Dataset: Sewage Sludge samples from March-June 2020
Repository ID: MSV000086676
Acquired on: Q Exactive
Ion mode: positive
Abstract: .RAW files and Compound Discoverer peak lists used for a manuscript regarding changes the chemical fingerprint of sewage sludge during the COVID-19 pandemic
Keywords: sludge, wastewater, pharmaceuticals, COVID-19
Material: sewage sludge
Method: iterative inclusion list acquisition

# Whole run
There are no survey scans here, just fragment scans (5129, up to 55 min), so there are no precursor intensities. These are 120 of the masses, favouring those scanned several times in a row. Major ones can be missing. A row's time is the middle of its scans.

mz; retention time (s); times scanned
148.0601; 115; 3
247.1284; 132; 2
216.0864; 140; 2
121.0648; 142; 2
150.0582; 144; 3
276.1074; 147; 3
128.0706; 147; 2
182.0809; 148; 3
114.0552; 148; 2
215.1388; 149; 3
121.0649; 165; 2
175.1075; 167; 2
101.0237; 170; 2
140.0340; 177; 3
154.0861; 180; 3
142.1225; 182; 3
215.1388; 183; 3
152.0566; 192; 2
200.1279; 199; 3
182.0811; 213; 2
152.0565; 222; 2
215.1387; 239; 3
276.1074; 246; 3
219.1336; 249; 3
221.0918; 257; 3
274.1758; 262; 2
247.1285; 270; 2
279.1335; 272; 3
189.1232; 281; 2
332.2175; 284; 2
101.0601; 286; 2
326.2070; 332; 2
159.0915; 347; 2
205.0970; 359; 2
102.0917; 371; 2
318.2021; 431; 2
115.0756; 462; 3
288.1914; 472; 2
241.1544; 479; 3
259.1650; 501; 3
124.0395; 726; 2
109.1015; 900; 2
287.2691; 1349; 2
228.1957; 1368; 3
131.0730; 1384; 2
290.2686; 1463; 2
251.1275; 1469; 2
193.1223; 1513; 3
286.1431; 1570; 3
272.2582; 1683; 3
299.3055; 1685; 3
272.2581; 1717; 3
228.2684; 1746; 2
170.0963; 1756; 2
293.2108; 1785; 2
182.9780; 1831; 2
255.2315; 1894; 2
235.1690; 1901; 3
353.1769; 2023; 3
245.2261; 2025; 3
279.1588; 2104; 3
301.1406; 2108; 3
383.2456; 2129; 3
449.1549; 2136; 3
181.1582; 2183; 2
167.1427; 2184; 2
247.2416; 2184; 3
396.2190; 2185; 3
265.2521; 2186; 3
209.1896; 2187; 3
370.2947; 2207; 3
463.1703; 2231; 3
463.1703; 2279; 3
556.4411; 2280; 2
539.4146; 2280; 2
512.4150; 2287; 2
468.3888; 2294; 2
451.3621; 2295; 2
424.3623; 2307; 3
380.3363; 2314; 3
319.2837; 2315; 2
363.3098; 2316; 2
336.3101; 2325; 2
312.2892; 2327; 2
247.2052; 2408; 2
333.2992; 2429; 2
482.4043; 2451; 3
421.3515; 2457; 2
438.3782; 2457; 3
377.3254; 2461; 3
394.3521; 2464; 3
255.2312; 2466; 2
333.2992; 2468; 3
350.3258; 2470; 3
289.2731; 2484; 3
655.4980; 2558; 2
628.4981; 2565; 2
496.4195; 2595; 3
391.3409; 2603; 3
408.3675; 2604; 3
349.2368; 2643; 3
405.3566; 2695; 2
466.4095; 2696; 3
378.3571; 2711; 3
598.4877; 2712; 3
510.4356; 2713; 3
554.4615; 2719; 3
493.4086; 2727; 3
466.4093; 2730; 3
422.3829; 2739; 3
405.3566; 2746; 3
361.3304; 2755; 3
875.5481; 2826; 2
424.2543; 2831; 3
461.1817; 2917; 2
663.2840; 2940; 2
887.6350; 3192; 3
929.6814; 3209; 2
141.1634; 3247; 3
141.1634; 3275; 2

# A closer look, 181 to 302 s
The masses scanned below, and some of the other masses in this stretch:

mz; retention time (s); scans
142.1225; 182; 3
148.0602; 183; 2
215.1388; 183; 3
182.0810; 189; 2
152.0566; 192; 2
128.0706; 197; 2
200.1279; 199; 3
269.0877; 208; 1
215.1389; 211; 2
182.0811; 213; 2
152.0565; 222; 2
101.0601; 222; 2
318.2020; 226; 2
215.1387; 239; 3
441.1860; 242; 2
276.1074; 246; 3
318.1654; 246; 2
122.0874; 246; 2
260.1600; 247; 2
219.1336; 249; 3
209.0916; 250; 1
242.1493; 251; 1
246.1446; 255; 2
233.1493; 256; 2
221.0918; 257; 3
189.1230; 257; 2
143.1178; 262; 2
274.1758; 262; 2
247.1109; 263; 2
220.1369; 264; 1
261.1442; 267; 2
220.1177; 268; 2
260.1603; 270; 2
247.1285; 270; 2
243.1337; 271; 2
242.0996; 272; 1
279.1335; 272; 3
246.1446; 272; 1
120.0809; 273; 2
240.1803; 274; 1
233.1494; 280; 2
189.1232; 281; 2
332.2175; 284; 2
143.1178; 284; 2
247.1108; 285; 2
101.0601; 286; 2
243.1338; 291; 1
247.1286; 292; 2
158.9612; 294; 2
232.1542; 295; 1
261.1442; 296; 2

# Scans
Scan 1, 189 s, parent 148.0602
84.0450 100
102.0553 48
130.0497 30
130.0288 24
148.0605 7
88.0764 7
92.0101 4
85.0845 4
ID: Peaks explained: 130.0497 C5H8NO3+, 102.0553 C4H8NO2+, 84.0450 C4H6NO+. Composition C5H10NO4+; not identified further. Possibly formed in the source. Estimated probability 1.00.

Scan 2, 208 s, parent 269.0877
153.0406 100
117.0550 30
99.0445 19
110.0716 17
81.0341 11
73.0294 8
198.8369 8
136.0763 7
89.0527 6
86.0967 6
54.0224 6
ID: Likely formula C10H12N4O5 ([M+H]+, ion C10H13N4O5+). Estimated probability 0.96.
Candidates for C10H12N4O5 [M+H]+, with the chance of each:
  6% O=c1[nH]c(=O)c2ncn(C3CC(O)C(CO)O3)c2[nH]1
  4% xanthosine, O=c1nc(O)c2c(ncn2C2CC(O)C(CO)O2)[nH]1
  90% other

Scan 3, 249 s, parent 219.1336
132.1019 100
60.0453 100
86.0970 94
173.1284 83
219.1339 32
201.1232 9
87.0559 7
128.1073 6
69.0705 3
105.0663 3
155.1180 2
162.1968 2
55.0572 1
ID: [M+H]+ of Serylleucine (C9H18N2O4); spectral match. CC(C)CC(NC(=O)C(N)CO)C(=O)O A positional isomer or stereoisomer could give the same spectrum. Compound class: Organic acids and derivatives / Carboxylic acids and derivatives.

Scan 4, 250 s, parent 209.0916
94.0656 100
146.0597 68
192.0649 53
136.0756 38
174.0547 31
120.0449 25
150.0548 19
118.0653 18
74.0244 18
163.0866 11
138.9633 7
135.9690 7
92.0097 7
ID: Kynurenine, C10H12N2O3, [M+H]+, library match (level 2). SMILES Nc1ccccc1C(=O)CC(N)C(=O)O No standard was run, so an isomer is possible.

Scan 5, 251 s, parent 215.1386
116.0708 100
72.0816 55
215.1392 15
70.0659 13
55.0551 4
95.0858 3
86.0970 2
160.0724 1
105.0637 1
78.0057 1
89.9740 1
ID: Valylproline, C10H18N2O3, [M+H]+, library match (level 2). SMILES CC(C)C(N)C(=O)N1CCCC1C(=O)O A positional isomer or stereoisomer could give the same spectrum. Class: Organic acids and derivatives > Carboxylic acids and derivatives.

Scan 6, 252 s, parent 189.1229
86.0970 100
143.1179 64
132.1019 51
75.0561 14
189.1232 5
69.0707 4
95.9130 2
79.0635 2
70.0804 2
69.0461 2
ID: Likely formula C8H16N2O3 ([M+H]+, ion C8H17N2O3+). Estimated probability 0.98.
Candidates for C8H16N2O3 [M+H]+, with the chance of each:
  16% Gly-Ile, CCC(C)C(NC(=O)CN)C(=O)O
  12% Gly-Leu, CC(C)CC(NC(=O)CN)C(=O)O
  72% other

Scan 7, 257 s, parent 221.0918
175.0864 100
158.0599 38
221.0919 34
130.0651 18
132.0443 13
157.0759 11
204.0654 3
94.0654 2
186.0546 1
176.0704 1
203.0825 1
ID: Peaks explained: 175.0864 C10H11N2O+, 158.0599 C10H8NO+, 157.0759 C10H9N2+, 132.0443 C8H6NO+, 130.0651 C9H8N+. Likely formula C11H12N2O3 ([M+H]+, ion C11H13N2O3+). Estimated probability 0.97. Class: Indoles and derivatives.
Candidates for C11H12N2O3 [M+H]+, with the chance of each:
  57% Oxindolylalanine, NC(CC1C(=O)Nc2ccccc21)C(=O)O
  4% O=C(O)C1CC2c3ccccc3NOC2N1
  4% 2-(3-amino-2-oxo-3,4-dihydro-1H-quinolin-4-yl)acetic acid, NC1C(=O)Nc2ccccc2C1CC(=O)O
  3% O=C(O)C1CC2(O)c3ccccc3NC2N1
  32% other

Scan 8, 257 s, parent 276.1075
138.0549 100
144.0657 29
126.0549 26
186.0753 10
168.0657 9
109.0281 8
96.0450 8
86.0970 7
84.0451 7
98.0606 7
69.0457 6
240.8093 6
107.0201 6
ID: Composition C11H18NO7+; not identified further. Estimated probability 1.00. Class: Organooxygen compounds.

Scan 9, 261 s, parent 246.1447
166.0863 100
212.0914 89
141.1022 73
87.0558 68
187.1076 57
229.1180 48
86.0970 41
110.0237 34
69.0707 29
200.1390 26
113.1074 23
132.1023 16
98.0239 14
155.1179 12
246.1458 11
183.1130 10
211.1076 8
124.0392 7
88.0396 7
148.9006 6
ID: Peaks explained: 229.1180 C10H17N2O4+, 187.1076 C8H15N2O3+, 166.0863 C9H12NO2+, 141.1022 C7H13N2O+, 87.0558 C3H7N2O+, 86.0970 C5H12N+. Likely formula C10H19N3O4 ([M+H]+, ion C10H20N3O4+). Estimated probability 0.99. Class: Carboxylic acids and derivatives.
Candidates for C10H19N3O4 [M+H]+, with the chance of each:
  18% Asparaginyl-Isoleucine, CCC(C)C(NC(=O)C(N)CC(N)=O)C(=O)O
  4% Asn-Leu, CC(C)CC(NC(=O)C(N)CC(N)=O)C(=O)O
  78% other

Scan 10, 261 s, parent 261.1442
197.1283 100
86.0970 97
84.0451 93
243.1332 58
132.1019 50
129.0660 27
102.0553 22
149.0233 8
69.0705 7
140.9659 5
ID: Fragment formulas: 197.1283 C10H17N2O2+, 86.0970 C5H12N+. Likely formula C11H20N2O5 ([M+H]+, ion C11H21N2O5+). Estimated probability 0.98. Class: Carboxylic acids and derivatives.
Candidates for C11H20N2O5 [M+H]+, with the chance of each:
  43% glutamylisoleucine, CCC(C)C(NC(=O)C(N)CCC(=O)O)C(=O)O
  3% Glu-Leu, CC(C)CC(NC(=O)C(N)CCC(=O)O)C(=O)O
  3% gamma-Glu-Ile, CCC(C)C(NC(=O)CCC(N)C(=O)O)C(=O)O
  51% other

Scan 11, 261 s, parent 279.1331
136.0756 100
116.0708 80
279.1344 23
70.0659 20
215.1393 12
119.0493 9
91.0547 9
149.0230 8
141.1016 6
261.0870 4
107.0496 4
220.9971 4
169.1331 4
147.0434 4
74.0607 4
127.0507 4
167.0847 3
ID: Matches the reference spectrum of tyrosyl-proline. Formula C14H18N2O4, ion [M+H]+, structure NC(Cc1ccc(O)cc1)C(=O)N1CCCC1C(=O)O. (Organic acids and derivatives / Carboxylic acids and derivatives)

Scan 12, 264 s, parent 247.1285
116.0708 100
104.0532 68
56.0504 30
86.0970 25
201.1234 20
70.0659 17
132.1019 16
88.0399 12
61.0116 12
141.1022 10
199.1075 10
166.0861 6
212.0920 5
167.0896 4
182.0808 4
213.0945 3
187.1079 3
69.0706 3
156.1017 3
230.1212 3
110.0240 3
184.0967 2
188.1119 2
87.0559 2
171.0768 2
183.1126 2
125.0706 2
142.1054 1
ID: Likely formula C10H18N2O5 ([M+H]+, ion C10H19N2O5+). Estimated probability 0.96. Class: Carboxylic acids and derivatives.
Candidates for C10H18N2O5 [M+H]+, with the chance of each:
  17% aspartylleucine, CC(C)CC(NC(=O)C(N)CC(=O)O)C(=O)O
  16% Asp-Ile, CCC(C)C(NC(=O)C(N)CC(=O)O)C(=O)O
  67% other

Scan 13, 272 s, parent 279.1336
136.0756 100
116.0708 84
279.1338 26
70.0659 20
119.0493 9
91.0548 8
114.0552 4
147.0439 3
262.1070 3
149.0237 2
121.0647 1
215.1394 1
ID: Peaks explained: 136.0756 C8H10NO+, 116.0708 C5H10NO2+, 70.0659 C4H8N+. Putatively tyrosyl-proline (C14H18N2O4, [M+H]+): NC(Cc1ccc(O)cc1)C(=O)N1CCCC1C(=O)O. Class: Organic acids and derivatives > Carboxylic acids and derivatives.

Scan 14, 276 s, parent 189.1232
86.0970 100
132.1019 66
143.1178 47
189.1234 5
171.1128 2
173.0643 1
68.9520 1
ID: Likely formula C8H16N2O3 ([M+H]+, ion C8H17N2O3+). Estimated probability 0.98. Class: Carboxylic acids and derivatives.
Candidates for C8H16N2O3 [M+H]+, with the chance of each:
  16% Gly-Ile, CCC(C)C(NC(=O)CN)C(=O)O
  12% Gly-Leu, CC(C)CC(NC(=O)CN)C(=O)O
  72% other

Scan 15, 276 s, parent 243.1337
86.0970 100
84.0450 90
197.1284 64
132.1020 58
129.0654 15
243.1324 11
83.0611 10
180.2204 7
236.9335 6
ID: Composition C11H19N2O4+; not identified further. Estimated probability 1.00. Class: Carboxylic acids and derivatives.

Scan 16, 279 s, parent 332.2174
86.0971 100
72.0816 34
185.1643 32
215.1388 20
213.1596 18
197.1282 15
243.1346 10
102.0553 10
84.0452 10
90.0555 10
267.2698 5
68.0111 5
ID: Likely formula C15H29N3O5 ([M+H]+, ion C15H30N3O5+). Estimated probability 0.96.
Candidates for C15H29N3O5 [M+H]+, with the chance of each:
  9% Leu-Val-Thr, CC(C)CC(N)C(=O)NC(C(=O)NC(C(=O)O)C(C)O)C(C)C
  5% Val-Leu-Thr, CC(C)CC(NC(=O)C(N)C(C)C)C(=O)NC(C(=O)O)C(C)O
  4% Ile-Val-Thr, CCC(C)C(N)C(=O)NC(C(=O)NC(C(=O)O)C(C)O)C(C)C
  82% other

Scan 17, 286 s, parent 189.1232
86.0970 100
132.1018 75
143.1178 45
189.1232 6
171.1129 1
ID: Likely formula C8H16N2O3 ([M+H]+, ion C8H17N2O3+). Estimated probability 0.98.
Candidates for C8H16N2O3 [M+H]+, with the chance of each:
  16% Gly-Ile, CCC(C)C(NC(=O)CN)C(=O)O
  12% Gly-Leu, CC(C)CC(NC(=O)CN)C(=O)O
  72% other

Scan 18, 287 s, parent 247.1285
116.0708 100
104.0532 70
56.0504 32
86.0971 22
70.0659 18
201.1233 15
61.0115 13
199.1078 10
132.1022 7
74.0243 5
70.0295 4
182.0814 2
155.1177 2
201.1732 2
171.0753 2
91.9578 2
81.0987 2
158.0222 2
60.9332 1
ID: Likely formula C10H18N2O5 ([M+H]+, ion C10H19N2O5+). Estimated probability 0.94. Class: Carboxylic acids and derivatives.
Candidates for C10H18N2O5 [M+H]+, with the chance of each:
  16% aspartylleucine, CC(C)CC(NC(=O)C(N)CC(=O)O)C(=O)O
  16% Asp-Ile, CCC(C)C(NC(=O)C(N)CC(=O)O)C(=O)O
  68% other

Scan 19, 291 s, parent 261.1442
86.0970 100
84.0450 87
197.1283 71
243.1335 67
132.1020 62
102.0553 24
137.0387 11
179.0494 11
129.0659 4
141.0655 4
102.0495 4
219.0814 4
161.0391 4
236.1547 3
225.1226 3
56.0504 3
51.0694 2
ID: Fragments: 197.1283 C10H17N2O2+, 86.0970 C5H12N+, 84.0450 C4H6NO+. Likely formula C11H20N2O5 ([M+H]+, ion C11H21N2O5+). Estimated probability 0.97. Class: Carboxylic acids and derivatives.
Candidates for C11H20N2O5 [M+H]+, with the chance of each:
  43% glutamylisoleucine, CCC(C)C(NC(=O)C(N)CCC(=O)O)C(=O)O
  3% Glu-Leu, CC(C)CC(NC(=O)C(N)CCC(=O)O)C(=O)O
  3% gamma-Glu-Ile, CCC(C)C(NC(=O)CCC(N)C(=O)O)C(=O)O
  51% other

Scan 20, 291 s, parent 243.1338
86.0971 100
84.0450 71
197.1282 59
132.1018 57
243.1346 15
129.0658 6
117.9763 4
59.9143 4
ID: Assigned ions: 86.0971 C5H12N+, 84.0450 C4H6NO+. Composition C11H19N2O4+; not identified further. Estimated probability 1.00.

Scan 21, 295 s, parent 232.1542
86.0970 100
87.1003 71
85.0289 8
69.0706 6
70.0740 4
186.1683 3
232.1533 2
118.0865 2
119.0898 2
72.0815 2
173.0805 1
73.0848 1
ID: Composition C11H22NO4+; not identified further. Estimated probability 1.00.

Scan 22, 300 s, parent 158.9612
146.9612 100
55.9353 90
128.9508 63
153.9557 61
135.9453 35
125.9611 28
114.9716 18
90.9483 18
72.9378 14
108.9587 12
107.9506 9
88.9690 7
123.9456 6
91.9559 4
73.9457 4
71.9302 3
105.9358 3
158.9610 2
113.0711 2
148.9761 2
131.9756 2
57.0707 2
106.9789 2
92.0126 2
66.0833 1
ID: Reads as inorganic or metal-containing ion. Estimated probability 0.80.

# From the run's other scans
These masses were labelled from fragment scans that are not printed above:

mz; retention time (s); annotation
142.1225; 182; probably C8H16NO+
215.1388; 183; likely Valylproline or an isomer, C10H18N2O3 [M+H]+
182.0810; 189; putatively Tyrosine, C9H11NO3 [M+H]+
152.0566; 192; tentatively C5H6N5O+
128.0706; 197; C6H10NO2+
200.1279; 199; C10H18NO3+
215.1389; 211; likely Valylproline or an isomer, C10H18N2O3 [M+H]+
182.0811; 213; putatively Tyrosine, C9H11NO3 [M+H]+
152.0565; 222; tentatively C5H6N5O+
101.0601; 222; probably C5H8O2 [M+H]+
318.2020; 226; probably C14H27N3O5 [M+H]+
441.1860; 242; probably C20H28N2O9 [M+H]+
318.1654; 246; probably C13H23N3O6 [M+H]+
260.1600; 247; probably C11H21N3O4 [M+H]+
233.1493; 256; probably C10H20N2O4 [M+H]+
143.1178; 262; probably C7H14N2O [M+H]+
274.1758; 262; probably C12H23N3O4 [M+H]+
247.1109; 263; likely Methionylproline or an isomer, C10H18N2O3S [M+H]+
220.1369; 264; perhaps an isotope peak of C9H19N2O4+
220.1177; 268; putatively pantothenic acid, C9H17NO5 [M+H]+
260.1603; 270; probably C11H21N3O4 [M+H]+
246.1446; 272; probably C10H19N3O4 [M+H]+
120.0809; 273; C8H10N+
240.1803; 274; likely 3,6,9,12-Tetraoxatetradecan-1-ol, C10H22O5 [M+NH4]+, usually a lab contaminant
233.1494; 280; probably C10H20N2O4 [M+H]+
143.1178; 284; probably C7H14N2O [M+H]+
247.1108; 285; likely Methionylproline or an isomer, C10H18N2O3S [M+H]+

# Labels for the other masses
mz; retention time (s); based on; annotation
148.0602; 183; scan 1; C5H10NO4+
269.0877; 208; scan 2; probably C10H12N4O5 [M+H]+
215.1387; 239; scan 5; putatively Valylproline, C10H18N2O3 [M+H]+
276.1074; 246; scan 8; C11H18NO7+
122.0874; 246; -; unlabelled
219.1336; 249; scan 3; putatively Serylleucine or an isomer, C9H18N2O4 [M+H]+
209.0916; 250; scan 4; putatively Kynurenine, C10H12N2O3 [M+H]+
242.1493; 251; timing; probably [M+H-H2O]+ of the molecule that gives 260.1600 (C11H21N3O4)
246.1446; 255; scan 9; probably C10H19N3O4 [M+H]+
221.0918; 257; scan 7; probably C11H12N2O3 [M+H]+
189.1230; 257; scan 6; probably C8H16N2O3 [M+H]+
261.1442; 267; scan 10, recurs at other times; probably C11H20N2O5 [M+H]+ (perhaps background, or a peak's tail)
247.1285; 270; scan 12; probably C10H18N2O5 [M+H]+
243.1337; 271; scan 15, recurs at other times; C11H19N2O4+ (perhaps background, or a peak's tail)
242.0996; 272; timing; probably [M+Na]+ of the molecule that gives 220.1177 (putatively pantothenic acid)
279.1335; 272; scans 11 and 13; putatively tyrosyl-proline, C14H18N2O4 [M+H]+
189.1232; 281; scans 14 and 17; probably C8H16N2O3 [M+H]+
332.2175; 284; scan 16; probably C15H29N3O5 [M+H]+
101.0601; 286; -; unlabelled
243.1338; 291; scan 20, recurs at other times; C11H19N2O4+ (perhaps background, or a peak's tail)
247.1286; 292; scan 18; probably C10H18N2O5 [M+H]+
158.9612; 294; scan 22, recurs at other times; probably an inorganic or metal-containing ion (perhaps background, or a peak's tail)
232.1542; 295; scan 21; C11H22NO4+
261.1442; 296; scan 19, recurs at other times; probably C11H20N2O5 [M+H]+ (perhaps background, or a peak's tail)

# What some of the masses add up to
- At 247 s, 2 masses probably come from one molecule, C11H21N3O4: 260.1600 [M+H]+ and 242.1493 [M+H-H2O]+.
- At 268 s, 2 masses probably come from one molecule, putatively pantothenic acid (C9H17NO5): 220.1177 [M+H]+ and 242.0996 [M+Na]+.